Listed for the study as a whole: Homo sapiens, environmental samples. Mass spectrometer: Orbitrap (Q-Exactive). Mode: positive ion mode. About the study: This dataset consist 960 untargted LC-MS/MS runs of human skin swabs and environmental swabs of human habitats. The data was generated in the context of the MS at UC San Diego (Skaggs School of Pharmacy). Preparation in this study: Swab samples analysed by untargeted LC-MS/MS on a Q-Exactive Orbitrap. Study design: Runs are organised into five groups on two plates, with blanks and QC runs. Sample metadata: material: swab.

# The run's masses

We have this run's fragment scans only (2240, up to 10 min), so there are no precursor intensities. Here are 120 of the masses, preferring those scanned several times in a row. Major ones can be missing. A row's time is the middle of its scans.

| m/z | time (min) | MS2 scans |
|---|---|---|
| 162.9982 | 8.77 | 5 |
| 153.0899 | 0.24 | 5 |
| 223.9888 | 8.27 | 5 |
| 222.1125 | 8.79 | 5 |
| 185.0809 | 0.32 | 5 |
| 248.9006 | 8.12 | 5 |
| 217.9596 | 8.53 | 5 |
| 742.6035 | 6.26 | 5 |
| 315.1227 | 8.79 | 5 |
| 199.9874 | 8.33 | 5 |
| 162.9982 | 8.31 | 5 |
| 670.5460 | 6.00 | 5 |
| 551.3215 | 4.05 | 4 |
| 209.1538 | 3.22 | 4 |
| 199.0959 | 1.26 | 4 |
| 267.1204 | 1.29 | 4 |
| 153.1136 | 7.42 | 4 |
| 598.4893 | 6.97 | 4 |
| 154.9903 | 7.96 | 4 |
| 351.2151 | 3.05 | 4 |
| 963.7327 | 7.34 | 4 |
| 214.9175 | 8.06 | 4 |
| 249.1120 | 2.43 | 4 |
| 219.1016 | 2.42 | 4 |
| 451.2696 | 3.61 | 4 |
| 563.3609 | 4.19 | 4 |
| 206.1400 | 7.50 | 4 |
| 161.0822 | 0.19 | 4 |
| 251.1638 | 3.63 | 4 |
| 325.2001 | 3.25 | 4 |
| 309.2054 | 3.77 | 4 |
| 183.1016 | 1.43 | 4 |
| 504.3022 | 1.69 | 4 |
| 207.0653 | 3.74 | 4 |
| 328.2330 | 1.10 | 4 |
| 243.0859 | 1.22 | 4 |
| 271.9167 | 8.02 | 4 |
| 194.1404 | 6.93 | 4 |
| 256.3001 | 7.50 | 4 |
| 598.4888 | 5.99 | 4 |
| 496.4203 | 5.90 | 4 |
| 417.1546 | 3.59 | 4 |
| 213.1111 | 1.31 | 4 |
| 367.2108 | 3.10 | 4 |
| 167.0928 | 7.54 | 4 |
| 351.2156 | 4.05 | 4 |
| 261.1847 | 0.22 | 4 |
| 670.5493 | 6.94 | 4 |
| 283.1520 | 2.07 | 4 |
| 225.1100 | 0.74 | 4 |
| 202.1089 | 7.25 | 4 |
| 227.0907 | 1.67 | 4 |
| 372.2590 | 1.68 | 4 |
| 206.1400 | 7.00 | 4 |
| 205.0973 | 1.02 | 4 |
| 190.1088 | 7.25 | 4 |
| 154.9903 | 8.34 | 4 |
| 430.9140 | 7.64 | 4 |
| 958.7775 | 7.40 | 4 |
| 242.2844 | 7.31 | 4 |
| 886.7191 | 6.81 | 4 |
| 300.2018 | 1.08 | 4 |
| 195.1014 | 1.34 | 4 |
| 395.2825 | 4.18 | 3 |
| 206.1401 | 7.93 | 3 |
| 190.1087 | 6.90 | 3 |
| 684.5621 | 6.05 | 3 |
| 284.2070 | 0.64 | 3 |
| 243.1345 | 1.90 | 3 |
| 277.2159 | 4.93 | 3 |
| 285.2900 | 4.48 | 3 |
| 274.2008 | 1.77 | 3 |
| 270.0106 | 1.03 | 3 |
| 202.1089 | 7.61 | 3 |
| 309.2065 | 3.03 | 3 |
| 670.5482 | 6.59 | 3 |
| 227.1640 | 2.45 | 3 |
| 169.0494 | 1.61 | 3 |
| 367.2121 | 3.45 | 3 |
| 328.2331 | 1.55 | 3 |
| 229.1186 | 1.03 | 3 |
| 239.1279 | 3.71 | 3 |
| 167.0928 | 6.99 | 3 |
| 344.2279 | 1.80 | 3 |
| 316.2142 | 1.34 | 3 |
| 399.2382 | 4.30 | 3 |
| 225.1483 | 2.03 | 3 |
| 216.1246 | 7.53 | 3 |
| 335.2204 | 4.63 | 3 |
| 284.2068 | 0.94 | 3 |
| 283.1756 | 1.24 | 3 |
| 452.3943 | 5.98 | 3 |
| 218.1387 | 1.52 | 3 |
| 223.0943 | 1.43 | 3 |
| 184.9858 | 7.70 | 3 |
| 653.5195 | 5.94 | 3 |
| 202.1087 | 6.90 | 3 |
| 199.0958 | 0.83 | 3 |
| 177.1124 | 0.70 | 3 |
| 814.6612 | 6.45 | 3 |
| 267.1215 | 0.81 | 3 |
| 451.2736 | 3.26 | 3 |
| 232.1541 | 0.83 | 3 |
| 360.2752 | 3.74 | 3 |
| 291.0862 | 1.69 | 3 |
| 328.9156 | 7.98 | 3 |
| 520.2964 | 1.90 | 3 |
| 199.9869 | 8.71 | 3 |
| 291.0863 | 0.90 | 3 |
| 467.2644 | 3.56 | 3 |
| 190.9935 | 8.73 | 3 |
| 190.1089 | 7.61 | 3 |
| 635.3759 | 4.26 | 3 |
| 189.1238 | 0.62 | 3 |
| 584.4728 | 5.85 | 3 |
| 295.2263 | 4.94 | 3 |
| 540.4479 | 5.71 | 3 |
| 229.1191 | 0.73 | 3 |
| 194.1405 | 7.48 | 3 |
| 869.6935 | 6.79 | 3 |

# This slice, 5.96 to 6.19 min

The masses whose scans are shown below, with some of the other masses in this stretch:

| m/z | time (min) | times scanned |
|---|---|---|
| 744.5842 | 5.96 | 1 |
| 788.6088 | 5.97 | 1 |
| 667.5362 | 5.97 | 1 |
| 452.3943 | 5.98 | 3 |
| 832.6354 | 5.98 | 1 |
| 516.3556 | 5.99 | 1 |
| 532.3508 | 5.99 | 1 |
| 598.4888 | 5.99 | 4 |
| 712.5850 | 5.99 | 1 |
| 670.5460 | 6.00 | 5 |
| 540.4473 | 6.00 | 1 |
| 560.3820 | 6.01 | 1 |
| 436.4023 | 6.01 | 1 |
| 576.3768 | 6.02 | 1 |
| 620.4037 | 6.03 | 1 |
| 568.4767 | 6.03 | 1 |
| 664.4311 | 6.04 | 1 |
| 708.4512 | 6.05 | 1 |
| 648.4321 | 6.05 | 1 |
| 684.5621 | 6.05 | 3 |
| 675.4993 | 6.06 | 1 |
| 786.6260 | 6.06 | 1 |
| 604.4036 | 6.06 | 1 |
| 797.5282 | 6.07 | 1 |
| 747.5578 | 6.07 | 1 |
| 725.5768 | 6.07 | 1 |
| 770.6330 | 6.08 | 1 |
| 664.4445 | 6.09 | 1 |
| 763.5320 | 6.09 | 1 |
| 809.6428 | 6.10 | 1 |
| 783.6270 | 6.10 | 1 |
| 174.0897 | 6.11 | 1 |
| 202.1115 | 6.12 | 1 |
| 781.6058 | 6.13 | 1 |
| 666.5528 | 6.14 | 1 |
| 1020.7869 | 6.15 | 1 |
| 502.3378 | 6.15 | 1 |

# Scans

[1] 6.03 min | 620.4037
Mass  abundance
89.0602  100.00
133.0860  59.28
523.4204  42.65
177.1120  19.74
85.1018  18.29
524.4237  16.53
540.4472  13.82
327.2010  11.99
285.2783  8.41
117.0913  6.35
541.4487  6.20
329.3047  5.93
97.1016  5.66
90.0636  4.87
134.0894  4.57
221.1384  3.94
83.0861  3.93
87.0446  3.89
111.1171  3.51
Likely CCCCCCCCCCCCCCOCCOCCOCCOCCOCCOCCOCCOS(=O)(=O)O or a close isomer (C28H58O11S, [M+NH4]+). Confidence 0.71. Class: Organic sulfuric acids and derivatives.
Peak formulas, by exact mass: m/z 85.1018 C6H13+ | m/z 89.0602 C4H9O2+ | m/z 97.1016 C7H13+ | m/z 117.0913 C6H13O2+ | m/z 133.0860 C6H13O3+ | m/z 177.1120 C8H17O4+ | m/z 285.2783 C18H37O2+ | m/z 327.2010 C14H31O8+ | m/z 329.3047 C20H41O3+ | m/z 523.4204 C28H59O8+ (H3NO3S lost)

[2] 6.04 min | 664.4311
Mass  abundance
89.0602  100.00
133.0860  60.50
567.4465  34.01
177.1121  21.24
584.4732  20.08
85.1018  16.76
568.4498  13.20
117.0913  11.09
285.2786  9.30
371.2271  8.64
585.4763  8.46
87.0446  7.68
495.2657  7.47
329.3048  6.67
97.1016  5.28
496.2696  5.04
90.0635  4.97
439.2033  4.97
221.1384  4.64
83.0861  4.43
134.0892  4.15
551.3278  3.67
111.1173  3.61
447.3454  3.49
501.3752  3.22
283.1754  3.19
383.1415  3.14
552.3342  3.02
Ion C30H66NO12S+, likely [M+NH4]+ of C30H62O12S; structure open. Confidence 0.90. Class: Organic sulfuric acids and derivatives.
Peak formulas, by exact mass: m/z 83.0861 C6H11+ | m/z 85.1018 C6H13+ | m/z 87.0446 C4H7O2+ | m/z 89.0602 C4H9O2+ | m/z 97.1016 C7H13+ | m/z 117.0913 C6H13O2+ | m/z 133.0860 C6H13O3+ | m/z 177.1121 C8H17O4+ | m/z 221.1384 C10H21O5+ | m/z 285.2786 C18H37O2+ | m/z 329.3048 C20H41O3+ | m/z 371.2271 C16H35O9+ | m/z 567.4465 C30H63O9+ (H3NO3S lost)
Candidates for C30H62O12S [M+NH4]+, with the chance of each: CCCCCCCCCCCCCCOCCOCCOCCOCCOCCOCCOCCOCCOS(=O)(=O)O, p=0.50 | something else, p=0.50

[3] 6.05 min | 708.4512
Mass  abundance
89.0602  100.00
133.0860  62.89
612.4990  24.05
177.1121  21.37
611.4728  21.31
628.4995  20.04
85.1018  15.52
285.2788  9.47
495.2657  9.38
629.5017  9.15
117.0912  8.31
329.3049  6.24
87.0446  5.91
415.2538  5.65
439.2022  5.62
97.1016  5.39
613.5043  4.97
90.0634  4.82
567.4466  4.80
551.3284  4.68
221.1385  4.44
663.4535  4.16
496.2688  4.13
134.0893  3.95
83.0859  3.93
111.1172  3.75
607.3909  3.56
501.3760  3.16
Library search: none. Formula: undetermined. Fragments with one fitting formula: 133.0860 C6H13O3+, 117.0912 C6H13O2+, 97.1016 C7H13+, 89.0602 C4H9O2+, 87.0446 C4H7O2+, 85.1018 C6H13+. Often a marker: 133.0860 (polyethylene glycol unit), 89.0602 (polyethylene glycol unit); isomers are possible.

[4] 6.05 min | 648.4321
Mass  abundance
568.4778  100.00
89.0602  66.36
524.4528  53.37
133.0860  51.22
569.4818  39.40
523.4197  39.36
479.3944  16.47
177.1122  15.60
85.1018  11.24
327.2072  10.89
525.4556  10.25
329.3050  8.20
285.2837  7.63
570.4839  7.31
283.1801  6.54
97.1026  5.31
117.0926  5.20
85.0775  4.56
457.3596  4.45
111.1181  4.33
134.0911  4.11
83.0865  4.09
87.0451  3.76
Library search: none. Formula: undetermined. Fragments with one fitting formula: 133.0860 C6H13O3+, 89.0602 C4H9O2+, 85.1018 C6H13+. Often a marker: 133.0860 (polyethylene glycol unit), 89.0602 (polyethylene glycol unit); isomers are possible.

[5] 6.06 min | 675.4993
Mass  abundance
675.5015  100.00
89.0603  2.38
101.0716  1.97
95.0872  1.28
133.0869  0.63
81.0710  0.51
Best ion formula, uncertain: C35H72NaO10+. Another ion of the same compound would help confirm this.

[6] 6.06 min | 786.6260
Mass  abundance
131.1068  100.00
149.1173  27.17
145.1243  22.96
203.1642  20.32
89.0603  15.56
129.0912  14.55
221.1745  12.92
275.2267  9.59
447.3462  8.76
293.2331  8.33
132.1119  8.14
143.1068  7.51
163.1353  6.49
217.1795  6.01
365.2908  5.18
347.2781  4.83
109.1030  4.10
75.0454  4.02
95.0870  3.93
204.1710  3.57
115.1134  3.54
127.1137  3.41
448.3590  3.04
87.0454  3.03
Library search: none. Formula: undetermined. Fragments with one fitting formula: 149.1173 C7H17O3+, 143.1068 C8H15O2+, 131.1068 C7H15O2+, 129.0912 C7H13O2+, 89.0603 C4H9O2+. Often a marker: 89.0603 (polyethylene glycol unit); isomers are possible.

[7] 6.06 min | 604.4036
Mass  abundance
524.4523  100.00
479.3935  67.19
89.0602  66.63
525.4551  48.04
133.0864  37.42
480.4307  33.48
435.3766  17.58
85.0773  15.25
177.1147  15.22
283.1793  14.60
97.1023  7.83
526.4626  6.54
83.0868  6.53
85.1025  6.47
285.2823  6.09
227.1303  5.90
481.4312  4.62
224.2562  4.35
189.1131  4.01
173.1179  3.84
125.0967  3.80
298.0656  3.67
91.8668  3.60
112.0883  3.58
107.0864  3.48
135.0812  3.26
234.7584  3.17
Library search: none. Formula: undetermined. Fragments with one fitting formula: 133.0864 C6H13O3+, 89.0602 C4H9O2+. Often a marker: 133.0864 (polyethylene glycol unit), 89.0602 (polyethylene glycol unit); isomers are possible.

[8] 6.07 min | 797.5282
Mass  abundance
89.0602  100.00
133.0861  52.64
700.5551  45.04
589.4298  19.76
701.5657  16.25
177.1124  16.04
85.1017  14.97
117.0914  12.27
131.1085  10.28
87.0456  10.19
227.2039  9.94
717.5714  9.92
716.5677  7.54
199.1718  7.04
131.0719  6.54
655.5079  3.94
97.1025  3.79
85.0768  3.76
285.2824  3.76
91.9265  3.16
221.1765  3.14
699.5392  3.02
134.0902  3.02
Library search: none. Formula: undetermined. Fragments with one fitting formula: 133.0861 C6H13O3+, 117.0914 C6H13O2+, 89.0602 C4H9O2+, 85.1017 C6H13+. Often a marker: 133.0861 (polyethylene glycol unit), 89.0602 (polyethylene glycol unit); isomers are possible.

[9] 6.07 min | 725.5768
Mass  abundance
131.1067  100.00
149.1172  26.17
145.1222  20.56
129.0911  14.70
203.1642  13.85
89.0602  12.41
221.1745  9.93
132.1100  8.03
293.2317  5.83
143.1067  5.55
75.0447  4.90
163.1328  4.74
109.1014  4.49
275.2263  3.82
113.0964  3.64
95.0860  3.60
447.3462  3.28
Best ion formula, uncertain: C39H81O11+. Another ion of the same compound would help confirm this. Confidence 0.60.
Peak formulas, by exact mass: m/z 75.0447 C3H7O2+ | m/z 109.1014 C8H13+ | m/z 129.0911 C7H13O2+ | m/z 131.1067 C7H15O2+ | m/z 143.1067 C8H15O2+ | m/z 145.1222 C8H17O2+ | m/z 149.1172 C7H17O3+ | m/z 163.1328 C8H19O3+ | m/z 203.1642 C11H23O3+ | m/z 221.1745 C11H25O4+ | m/z 293.2317 C15H33O5+

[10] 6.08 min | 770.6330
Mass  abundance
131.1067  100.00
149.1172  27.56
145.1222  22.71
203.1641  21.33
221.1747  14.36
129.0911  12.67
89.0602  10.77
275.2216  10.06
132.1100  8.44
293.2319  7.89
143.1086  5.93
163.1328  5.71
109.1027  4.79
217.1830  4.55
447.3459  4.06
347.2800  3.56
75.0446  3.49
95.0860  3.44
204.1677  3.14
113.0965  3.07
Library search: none. Formula: undetermined. Fragments with one fitting formula: 163.1328 C8H19O3+, 149.1172 C7H17O3+, 145.1222 C8H17O2+, 131.1067 C7H15O2+, 129.0911 C7H13O2+, 89.0602 C4H9O2+.

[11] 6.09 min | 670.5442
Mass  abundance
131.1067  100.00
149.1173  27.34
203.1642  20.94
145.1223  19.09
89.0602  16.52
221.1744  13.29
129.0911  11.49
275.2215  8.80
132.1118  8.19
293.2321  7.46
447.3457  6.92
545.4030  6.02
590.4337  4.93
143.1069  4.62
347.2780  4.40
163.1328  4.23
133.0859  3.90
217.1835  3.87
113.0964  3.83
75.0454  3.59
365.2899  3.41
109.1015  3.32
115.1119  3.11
Ion C35H76NO10+, likely [M+NH4]+ of C35H72O10; structure open. This scan alone may not settle the call. Confidence 0.74.
Peak formulas, by exact mass: m/z 129.0911 C7H13O2+ | m/z 131.1067 C7H15O2+ | m/z 143.1069 C8H15O2+ | m/z 145.1223 C8H17O2+ | m/z 149.1173 C7H17O3+ | m/z 163.1328 C8H19O3+ | m/z 203.1642 C11H23O3+ | m/z 221.1744 C11H25O4+ | m/z 275.2215 C15H31O4+ | m/z 293.2321 C15H33O5+

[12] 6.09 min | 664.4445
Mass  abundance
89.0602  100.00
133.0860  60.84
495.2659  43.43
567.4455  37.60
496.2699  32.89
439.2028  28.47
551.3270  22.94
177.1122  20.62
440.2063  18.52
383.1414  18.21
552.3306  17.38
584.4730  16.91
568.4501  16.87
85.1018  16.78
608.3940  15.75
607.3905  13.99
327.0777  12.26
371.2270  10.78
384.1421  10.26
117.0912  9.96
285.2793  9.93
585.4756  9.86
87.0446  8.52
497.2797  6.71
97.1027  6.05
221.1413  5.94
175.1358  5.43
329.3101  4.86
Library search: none. Formula: undetermined. Fragments with one fitting formula: 133.0860 C6H13O3+, 117.0912 C6H13O2+, 89.0602 C4H9O2+, 87.0446 C4H7O2+, 85.1018 C6H13+. Often a marker: 133.0860 (polyethylene glycol unit), 89.0602 (polyethylene glycol unit); isomers are possible.

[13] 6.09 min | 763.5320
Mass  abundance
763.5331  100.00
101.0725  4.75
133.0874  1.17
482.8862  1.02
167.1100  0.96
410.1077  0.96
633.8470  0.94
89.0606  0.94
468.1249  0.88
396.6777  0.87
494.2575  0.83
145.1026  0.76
Best ion formula, uncertain: C39H80KO11+. Another ion of the same compound would help confirm this.

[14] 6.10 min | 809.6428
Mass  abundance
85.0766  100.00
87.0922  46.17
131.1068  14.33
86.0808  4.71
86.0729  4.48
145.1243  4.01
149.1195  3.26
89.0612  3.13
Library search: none. Formula: undetermined. Fragments with one fitting formula: 131.1068 C7H15O2+, 87.0922 C4H11N2+, 85.0766 C4H9N2+.

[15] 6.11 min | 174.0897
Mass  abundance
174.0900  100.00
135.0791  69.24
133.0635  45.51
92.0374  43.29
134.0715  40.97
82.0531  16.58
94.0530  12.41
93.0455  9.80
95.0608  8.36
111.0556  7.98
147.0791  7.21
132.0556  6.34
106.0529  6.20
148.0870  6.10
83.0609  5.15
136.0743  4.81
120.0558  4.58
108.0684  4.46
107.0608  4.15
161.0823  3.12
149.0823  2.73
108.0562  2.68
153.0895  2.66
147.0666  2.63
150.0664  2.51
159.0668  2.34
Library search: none. Formula: undetermined. Precursor loses HCN to 147.0791. Fragments with one fitting formula: 134.0715 C7H8N3+, 132.0556 C7H6N3+, 120.0558 C6H6N3+, 107.0608 C6H7N2+, 95.0608 C5H7N2+, 83.0609 C4H7N2+.

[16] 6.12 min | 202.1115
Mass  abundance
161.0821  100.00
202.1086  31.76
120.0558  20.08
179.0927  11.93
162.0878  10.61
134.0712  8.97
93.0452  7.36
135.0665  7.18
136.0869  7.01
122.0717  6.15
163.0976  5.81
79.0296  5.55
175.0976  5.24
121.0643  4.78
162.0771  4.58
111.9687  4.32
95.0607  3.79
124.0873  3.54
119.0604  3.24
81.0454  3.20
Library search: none. Formula: undetermined.

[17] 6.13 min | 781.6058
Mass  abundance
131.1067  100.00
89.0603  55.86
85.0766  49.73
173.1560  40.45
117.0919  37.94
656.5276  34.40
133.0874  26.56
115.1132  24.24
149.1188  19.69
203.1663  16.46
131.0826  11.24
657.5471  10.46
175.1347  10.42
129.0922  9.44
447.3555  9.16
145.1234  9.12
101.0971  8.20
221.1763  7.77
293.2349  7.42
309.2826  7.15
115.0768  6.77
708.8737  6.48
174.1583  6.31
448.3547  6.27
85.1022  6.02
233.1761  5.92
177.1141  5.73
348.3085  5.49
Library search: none. Formula: undetermined. Fragments with one fitting formula: 131.1067 C7H15O2+, 89.0603 C4H9O2+, 85.0766 C4H9N2+. Often a marker: 89.0603 (polyethylene glycol unit); isomers are possible.

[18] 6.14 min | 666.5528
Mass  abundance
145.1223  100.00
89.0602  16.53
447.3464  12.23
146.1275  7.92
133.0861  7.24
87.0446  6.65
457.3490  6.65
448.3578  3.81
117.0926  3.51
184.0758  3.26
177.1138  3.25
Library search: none. Formula: undetermined. Fragments with one fitting formula: 145.1223 C8H17O2+, 133.0861 C6H13O3+, 89.0602 C4H9O2+, 87.0446 C4H7O2+. Often a marker: 89.0602 (polyethylene glycol unit); isomers are possible.

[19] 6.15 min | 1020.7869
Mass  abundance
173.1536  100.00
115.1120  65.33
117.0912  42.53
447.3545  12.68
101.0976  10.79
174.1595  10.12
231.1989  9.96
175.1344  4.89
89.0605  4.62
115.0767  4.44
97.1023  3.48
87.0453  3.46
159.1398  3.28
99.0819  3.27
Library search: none. Formula: undetermined. Fragments with one fitting formula: 173.1536 C10H21O2+, 117.0912 C6H13O2+, 115.1120 C7H15O+.

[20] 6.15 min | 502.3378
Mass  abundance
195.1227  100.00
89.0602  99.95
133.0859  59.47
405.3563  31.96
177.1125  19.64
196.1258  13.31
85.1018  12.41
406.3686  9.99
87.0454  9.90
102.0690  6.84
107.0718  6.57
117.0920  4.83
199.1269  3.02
[M+NH4]+ of C23H48O8S; a weak lead is CCCCCCCCCCCCCCCOCCOCCOCCOCCOS(=O)(=O)O or something close to it. Confidence 0.63. Class: Organic sulfuric acids and derivatives.
Peak formulas, by exact mass: m/z 85.1018 C6H13+ | m/z 89.0602 C4H9O2+ | m/z 117.0920 C6H13O2+ | m/z 133.0859 C6H13O3+ | m/z 177.1125 C8H17O4+ | m/z 195.1227 C8H19O5+ | m/z 405.3563 C23H49O5+ (H3NO3S lost)

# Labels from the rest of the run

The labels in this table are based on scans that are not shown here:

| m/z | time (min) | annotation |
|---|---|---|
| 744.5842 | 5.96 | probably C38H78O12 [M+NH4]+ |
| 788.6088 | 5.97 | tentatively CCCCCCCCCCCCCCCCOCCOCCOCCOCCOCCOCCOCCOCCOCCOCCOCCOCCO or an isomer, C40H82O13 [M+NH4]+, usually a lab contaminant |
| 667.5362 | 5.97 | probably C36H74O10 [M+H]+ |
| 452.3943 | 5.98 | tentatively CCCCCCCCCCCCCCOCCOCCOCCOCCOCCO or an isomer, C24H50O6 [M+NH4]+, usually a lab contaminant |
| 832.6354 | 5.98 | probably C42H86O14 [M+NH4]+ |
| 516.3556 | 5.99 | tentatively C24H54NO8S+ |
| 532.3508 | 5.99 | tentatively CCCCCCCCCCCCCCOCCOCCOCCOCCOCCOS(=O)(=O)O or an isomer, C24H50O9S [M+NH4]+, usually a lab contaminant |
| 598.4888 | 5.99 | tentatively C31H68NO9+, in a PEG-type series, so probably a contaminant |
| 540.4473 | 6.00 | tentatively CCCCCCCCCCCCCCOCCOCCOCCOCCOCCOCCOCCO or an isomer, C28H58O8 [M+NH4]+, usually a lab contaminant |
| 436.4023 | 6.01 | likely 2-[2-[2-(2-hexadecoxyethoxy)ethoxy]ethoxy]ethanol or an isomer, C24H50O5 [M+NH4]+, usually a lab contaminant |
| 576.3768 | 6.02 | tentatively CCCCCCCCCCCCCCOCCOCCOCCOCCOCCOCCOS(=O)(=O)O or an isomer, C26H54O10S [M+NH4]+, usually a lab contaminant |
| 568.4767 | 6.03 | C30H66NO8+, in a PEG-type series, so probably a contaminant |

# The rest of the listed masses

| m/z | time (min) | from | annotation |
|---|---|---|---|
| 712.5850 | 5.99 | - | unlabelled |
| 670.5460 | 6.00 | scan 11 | probably C35H72O10 [M+NH4]+ |
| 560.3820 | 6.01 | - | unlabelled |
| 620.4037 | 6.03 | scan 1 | likely CCCCCCCCCCCCCCOCCOCCOCCOCCOCCOCCOCCOS(=O)(=O)O or an isomer, C28H58O11S [M+NH4]+, usually a lab contaminant |
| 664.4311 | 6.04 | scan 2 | probably C30H62O12S [M+NH4]+, in a PEG-type series, so probably a contaminant |
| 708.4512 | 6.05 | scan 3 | unlabelled |
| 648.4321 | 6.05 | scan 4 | unlabelled |
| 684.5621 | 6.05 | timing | probably [M+NH4]+ of the molecule that gives 667.5362 (C36H74O10) |
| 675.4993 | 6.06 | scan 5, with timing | probably [M+Na]+ of the molecule that gives 670.5460 (C35H72O10) |
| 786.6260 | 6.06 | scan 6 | unlabelled |
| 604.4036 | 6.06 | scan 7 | unlabelled |
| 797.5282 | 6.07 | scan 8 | unlabelled |
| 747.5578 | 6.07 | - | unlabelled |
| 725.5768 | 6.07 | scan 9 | tentatively C39H81O11+ |
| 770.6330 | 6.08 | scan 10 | unlabelled |
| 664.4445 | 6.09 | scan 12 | unlabelled |
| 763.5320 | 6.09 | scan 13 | tentatively C39H80KO11+ |
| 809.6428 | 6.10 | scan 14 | unlabelled |
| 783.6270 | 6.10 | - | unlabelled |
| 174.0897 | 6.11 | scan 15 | unlabelled |
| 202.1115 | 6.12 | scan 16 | unlabelled |
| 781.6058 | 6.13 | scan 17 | unlabelled |
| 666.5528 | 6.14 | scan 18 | unlabelled |
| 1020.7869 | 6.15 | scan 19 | unlabelled |
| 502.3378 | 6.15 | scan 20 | tentatively CCCCCCCCCCCCCCCOCCOCCOCCOCCOS(=O)(=O)O or an isomer, C23H48O8S [M+NH4]+, usually a lab contaminant |

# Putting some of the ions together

- At 5.97 min, 2 masses probably come from one molecule, C36H74O10: 667.5362 [M+H]+ and 684.5621 [M+NH4]+.
- At 6.00 min, 2 masses probably come from one molecule, C35H72O10: 670.5460 [M+NH4]+ and 675.4993 [M+Na]+.